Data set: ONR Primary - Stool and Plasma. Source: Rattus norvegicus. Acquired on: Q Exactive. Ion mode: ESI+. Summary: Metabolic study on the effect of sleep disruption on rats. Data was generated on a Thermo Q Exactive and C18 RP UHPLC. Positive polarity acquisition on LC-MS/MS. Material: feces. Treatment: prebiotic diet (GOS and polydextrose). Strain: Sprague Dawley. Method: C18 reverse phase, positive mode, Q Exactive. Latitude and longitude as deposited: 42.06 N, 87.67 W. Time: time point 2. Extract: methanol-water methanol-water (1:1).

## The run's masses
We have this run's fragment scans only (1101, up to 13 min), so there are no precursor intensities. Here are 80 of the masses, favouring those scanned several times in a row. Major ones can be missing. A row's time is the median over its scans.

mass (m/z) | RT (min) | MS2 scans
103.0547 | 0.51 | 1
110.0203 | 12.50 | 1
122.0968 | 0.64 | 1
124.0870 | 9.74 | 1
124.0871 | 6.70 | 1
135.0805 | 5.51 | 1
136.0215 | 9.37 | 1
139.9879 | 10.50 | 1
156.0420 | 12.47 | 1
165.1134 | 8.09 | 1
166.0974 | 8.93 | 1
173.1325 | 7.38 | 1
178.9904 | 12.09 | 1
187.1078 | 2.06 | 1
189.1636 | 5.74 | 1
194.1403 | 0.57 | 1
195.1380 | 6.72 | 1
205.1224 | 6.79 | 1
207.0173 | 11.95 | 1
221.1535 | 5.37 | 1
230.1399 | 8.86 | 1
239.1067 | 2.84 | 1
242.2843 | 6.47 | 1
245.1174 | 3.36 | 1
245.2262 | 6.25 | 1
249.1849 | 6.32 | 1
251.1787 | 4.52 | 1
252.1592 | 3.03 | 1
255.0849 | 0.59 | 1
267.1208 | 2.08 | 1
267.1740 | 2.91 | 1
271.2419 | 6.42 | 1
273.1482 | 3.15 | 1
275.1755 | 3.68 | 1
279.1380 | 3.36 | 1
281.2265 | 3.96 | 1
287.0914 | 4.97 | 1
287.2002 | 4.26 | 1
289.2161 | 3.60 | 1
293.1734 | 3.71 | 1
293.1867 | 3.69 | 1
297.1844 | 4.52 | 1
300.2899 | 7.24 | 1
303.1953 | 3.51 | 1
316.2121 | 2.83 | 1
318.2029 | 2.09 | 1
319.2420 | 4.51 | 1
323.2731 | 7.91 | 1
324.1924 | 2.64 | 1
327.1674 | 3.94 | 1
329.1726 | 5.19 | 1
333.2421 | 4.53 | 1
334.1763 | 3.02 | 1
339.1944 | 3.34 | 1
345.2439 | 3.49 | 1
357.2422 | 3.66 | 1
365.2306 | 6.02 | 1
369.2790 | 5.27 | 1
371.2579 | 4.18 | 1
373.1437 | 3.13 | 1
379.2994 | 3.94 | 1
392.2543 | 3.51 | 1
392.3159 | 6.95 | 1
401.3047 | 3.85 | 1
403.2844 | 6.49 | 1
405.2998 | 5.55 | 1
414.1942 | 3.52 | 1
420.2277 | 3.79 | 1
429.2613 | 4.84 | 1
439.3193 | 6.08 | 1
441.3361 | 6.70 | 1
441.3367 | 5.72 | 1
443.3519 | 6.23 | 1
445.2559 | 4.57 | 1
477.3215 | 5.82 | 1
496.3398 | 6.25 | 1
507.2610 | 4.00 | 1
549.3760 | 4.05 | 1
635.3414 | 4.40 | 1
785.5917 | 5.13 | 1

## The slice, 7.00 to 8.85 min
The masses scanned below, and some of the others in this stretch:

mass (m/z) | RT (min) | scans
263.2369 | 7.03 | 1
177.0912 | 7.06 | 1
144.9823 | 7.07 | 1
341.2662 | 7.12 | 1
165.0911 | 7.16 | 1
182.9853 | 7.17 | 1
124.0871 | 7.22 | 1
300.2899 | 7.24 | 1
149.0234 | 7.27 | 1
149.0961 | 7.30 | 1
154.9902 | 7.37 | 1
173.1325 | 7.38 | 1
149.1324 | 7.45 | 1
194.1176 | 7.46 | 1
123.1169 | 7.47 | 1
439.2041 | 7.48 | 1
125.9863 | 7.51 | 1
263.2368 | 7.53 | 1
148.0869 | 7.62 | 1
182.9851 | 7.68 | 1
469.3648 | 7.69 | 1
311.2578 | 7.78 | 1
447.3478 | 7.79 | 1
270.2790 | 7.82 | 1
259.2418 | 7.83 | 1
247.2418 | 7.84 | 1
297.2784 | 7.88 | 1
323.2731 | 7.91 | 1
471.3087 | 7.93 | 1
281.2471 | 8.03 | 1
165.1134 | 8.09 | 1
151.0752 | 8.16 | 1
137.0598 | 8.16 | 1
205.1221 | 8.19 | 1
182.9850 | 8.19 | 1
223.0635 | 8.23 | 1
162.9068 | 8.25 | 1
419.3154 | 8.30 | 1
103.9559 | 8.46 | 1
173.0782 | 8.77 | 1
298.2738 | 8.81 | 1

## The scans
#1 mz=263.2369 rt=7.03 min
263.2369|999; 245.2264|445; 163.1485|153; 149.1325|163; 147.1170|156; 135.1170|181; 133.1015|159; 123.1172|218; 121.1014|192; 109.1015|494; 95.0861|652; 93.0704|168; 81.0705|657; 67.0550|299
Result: The ion is C18H31O+. Confidence 1.00. Likely class: Fatty Acyls.
Peak formulas, by exact mass: 263.2369 = C18H31O+ precursor; 245.2264 = C18H29+ (loss of H2O); 163.1485 = C12H19+ (loss of C6H12O); 149.1325 = C11H17+ (loss of C7H14O); 147.1170 = C11H15+ (loss of C7H16O); 135.1170 = C10H15+ (loss of C8H16O); 133.1015 = C10H13+ (loss of C8H18O); 123.1172 = C9H15+ (loss of C9H16O); 121.1014 = C9H13+ (loss of C9H18O); 109.1015 = C8H13+ (loss of C10H18O); 95.0861 = C7H11+ (loss of C11H20O); 93.0704 = C7H9+ (loss of C11H22O); 81.0705 = C6H9+ (loss of C12H22O); 67.0550 = C5H7+ (loss of C13H24O)

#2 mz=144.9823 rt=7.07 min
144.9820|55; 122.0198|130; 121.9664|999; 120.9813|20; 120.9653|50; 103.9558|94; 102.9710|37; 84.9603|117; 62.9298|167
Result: Likely inorganic or metal-containing ion. Confidence 0.80.

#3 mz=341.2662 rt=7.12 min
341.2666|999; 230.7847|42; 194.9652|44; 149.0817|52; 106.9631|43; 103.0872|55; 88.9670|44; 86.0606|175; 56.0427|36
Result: The ion is C18H38NaO4+. This ion alone may not settle the call.

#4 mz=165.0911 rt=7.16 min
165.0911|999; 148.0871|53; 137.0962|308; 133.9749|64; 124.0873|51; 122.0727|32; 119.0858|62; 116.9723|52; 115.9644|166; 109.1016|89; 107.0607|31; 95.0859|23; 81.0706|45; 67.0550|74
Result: C10H13O2+; most likely C10H12O2 as [M+H]+. No structure assigned. Confidence 0.72.
Peak formulas, by exact mass: 165.0911 = C10H13O2+ precursor; 137.0962 = C9H13O+ (loss of CO); 122.0727 = C8H10O+•; 119.0858 = C9H11+ (loss of CH2O2); 109.1016 = C8H13+ (loss of C2O2); 95.0859 = C7H11+ (loss of C3H2O2); 81.0706 = C6H9+ (loss of C4H4O2); 67.0550 = C5H7+ (loss of C5H6O2)
Chance of each structure for C10H12O2 [M+H]+: CC1=C2CCC(C)C=C2OC1=O (0.15); 2,4,6-trimethylbenzoic acid, Cc1cc(C)c(C(=O)O)c(C)c1 (0.08); 3,5,5-trimethyl-4H-cyclopenta[b]furan-2-one, CC1=C2CC(C)(C)C=C2OC1=O (0.04); 3,7-dimethyl-5,6-dihydro-4H-1-benzofuran-2-one, CC1=C2OC(=O)C(C)=C2CCC1 (0.03); other (0.70)

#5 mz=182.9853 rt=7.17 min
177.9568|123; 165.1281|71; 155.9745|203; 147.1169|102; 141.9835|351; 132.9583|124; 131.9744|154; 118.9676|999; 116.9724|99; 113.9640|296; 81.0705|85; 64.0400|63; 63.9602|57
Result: Likely inorganic or metal-containing ion. Confidence 0.80.

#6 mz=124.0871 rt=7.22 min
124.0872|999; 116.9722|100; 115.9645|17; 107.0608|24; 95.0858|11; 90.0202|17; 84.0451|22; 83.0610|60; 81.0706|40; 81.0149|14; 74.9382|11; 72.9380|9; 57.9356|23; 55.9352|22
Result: The ion is C6H10N3+.

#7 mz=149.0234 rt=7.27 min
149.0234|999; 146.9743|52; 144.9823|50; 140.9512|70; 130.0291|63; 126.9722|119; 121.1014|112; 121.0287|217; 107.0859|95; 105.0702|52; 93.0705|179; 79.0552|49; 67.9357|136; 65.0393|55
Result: Tentative composition C8H5O3+.

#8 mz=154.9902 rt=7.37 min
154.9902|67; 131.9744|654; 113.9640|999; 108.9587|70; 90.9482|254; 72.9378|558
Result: Likely inorganic or metal-containing ion. Confidence 0.80.

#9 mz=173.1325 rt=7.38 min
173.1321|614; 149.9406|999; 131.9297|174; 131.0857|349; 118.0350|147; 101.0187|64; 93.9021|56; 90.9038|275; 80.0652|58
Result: The ion is C13H17+. A better scan would help confirm this. Much of the strong signal is not assigned to this ion.

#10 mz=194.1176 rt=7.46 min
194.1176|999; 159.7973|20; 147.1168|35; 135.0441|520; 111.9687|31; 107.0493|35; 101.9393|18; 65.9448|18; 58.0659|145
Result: Tentatively (4-carboxyphenyl)methyl-trimethylazanium, C[N+](C)(C)Cc1ccc(C(=O)O)cc1 (C11H16NO2, [M]+). Confidence 0.58.
Peak formulas, by exact mass: 194.1176 = C11H16NO2+ precursor; 135.0441 = C8H7O2+ (loss of C3H9N); 107.0493 = C7H7O+ (loss of C4H9NO); 58.0659 = C3H8N+ (loss of C8H8O2)
Chance of each structure for C11H16NO2 [M]+: (4-carboxyphenyl)methyl-trimethylazanium, C[N+](C)(C)Cc1ccc(C(=O)O)cc1 (0.58); (3-carboxyphenyl)methyl-trimethylazanium, C[N+](C)(C)Cc1cccc(C(=O)O)c1 (0.06); other (0.36)

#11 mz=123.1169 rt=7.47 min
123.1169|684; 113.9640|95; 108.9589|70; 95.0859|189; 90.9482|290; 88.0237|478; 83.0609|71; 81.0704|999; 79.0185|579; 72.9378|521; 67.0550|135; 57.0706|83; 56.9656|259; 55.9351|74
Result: The ion is C9H15+.

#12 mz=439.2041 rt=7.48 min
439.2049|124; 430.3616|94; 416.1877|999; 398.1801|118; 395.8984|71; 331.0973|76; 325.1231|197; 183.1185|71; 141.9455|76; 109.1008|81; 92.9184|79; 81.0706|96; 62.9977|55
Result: Fragments with one fitting formula: 109.1008 C8H13+, 81.0706 C6H9+.

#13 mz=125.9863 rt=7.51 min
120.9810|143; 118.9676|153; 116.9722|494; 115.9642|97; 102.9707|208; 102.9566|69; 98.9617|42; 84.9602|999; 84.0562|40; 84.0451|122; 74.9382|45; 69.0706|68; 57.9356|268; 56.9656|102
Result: Likely inorganic or metal-containing ion. Confidence 0.80.

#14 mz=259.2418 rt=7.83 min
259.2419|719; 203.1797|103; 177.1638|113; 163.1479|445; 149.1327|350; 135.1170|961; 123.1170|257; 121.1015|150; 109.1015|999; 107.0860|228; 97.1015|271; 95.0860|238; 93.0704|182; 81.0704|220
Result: The ion is C19H31+. Confidence 1.00.
Peak formulas, by exact mass: 259.2419 = C19H31+ precursor; 203.1797 = C15H23+ (loss of C4H8); 177.1638 = C13H21+ (loss of C6H10); 163.1479 = C12H19+ (loss of C7H12); 149.1327 = C11H17+ (loss of C8H14); 135.1170 = C10H15+ (loss of C9H16); 123.1170 = C9H15+ (loss of C10H16); 121.1015 = C9H13+ (loss of C10H18); 109.1015 = C8H13+ (loss of C11H18); 107.0860 = C8H11+ (loss of C11H20); 97.1015 = C7H13+ (loss of C12H18); 95.0860 = C7H11+ (loss of C12H20); 93.0704 = C7H9+ (loss of C12H22); 81.0704 = C6H9+ (loss of C13H22)

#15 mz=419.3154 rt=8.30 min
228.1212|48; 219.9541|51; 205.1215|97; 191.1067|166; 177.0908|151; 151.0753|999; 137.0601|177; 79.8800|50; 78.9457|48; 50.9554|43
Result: The ion is C26H43O4+. Confidence 0.99.
Peak formulas, by exact mass: 191.1067 = C12H15O2+; 177.0908 = C11H13O2+; 151.0753 = C9H11O2+; 137.0601 = C8H9O2+

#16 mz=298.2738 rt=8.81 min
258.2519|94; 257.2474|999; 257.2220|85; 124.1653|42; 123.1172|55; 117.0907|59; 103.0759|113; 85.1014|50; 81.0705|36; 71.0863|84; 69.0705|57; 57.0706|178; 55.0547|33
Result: The ion is C18H36NO2+. Confidence 0.98.
Peak formulas, by exact mass: 257.2474 = C16H33O2+ (loss of C2H3N); 123.1172 = C9H15+ (loss of C9H21NO2); 117.0907 = C6H13O2+ (loss of C12H23N); 103.0759 = C5H11O2+ (loss of C13H25N); 85.1014 = C6H13+; 71.0863 = C5H11+; 69.0705 = C5H9+; 57.0706 = C4H9+

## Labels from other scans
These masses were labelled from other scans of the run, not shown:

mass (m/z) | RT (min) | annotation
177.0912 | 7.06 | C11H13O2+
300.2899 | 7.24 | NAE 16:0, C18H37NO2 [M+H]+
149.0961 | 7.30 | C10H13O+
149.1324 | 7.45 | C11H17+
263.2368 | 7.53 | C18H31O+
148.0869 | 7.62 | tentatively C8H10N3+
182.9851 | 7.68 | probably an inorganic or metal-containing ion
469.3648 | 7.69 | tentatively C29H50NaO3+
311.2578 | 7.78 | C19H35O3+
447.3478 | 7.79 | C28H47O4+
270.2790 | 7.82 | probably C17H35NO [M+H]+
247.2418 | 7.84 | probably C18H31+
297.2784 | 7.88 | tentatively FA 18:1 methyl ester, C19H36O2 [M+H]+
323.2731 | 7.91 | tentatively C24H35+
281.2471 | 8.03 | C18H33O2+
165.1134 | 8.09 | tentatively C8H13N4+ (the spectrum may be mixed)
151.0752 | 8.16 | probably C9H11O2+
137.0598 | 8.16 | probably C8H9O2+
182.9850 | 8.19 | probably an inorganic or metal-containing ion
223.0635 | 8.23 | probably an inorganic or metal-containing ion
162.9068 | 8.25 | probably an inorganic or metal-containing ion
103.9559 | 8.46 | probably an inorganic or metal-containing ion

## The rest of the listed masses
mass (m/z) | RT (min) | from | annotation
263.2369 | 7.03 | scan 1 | C18H31O+
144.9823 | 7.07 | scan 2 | probably an inorganic or metal-containing ion
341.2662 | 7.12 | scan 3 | probably C18H38NaO4+
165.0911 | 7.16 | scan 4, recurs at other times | probably C10H12O2 [M+H]+ (perhaps background, or a peak's tail)
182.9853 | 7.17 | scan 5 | probably an inorganic or metal-containing ion
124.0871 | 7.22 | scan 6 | probably C6H10N3+
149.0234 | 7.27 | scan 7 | tentatively C8H5O3+
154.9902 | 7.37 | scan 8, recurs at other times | probably an inorganic or metal-containing ion (perhaps background, or a peak's tail)
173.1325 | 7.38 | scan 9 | probably C13H17+ (the spectrum may be mixed)
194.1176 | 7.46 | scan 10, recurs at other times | tentatively (4-carboxyphenyl)methyl-trimethylazanium, C11H16NO2 [M]+, usually a lab contaminant (perhaps background, or a peak's tail)
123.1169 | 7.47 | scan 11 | probably C9H15+
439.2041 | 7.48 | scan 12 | unknown
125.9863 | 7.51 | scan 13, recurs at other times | probably an inorganic or metal-containing ion (perhaps background, or a peak's tail)
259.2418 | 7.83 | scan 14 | C19H31+
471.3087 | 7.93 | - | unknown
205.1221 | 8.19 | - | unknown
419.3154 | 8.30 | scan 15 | C26H43O4+
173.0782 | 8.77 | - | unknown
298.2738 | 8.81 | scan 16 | C18H36NO2+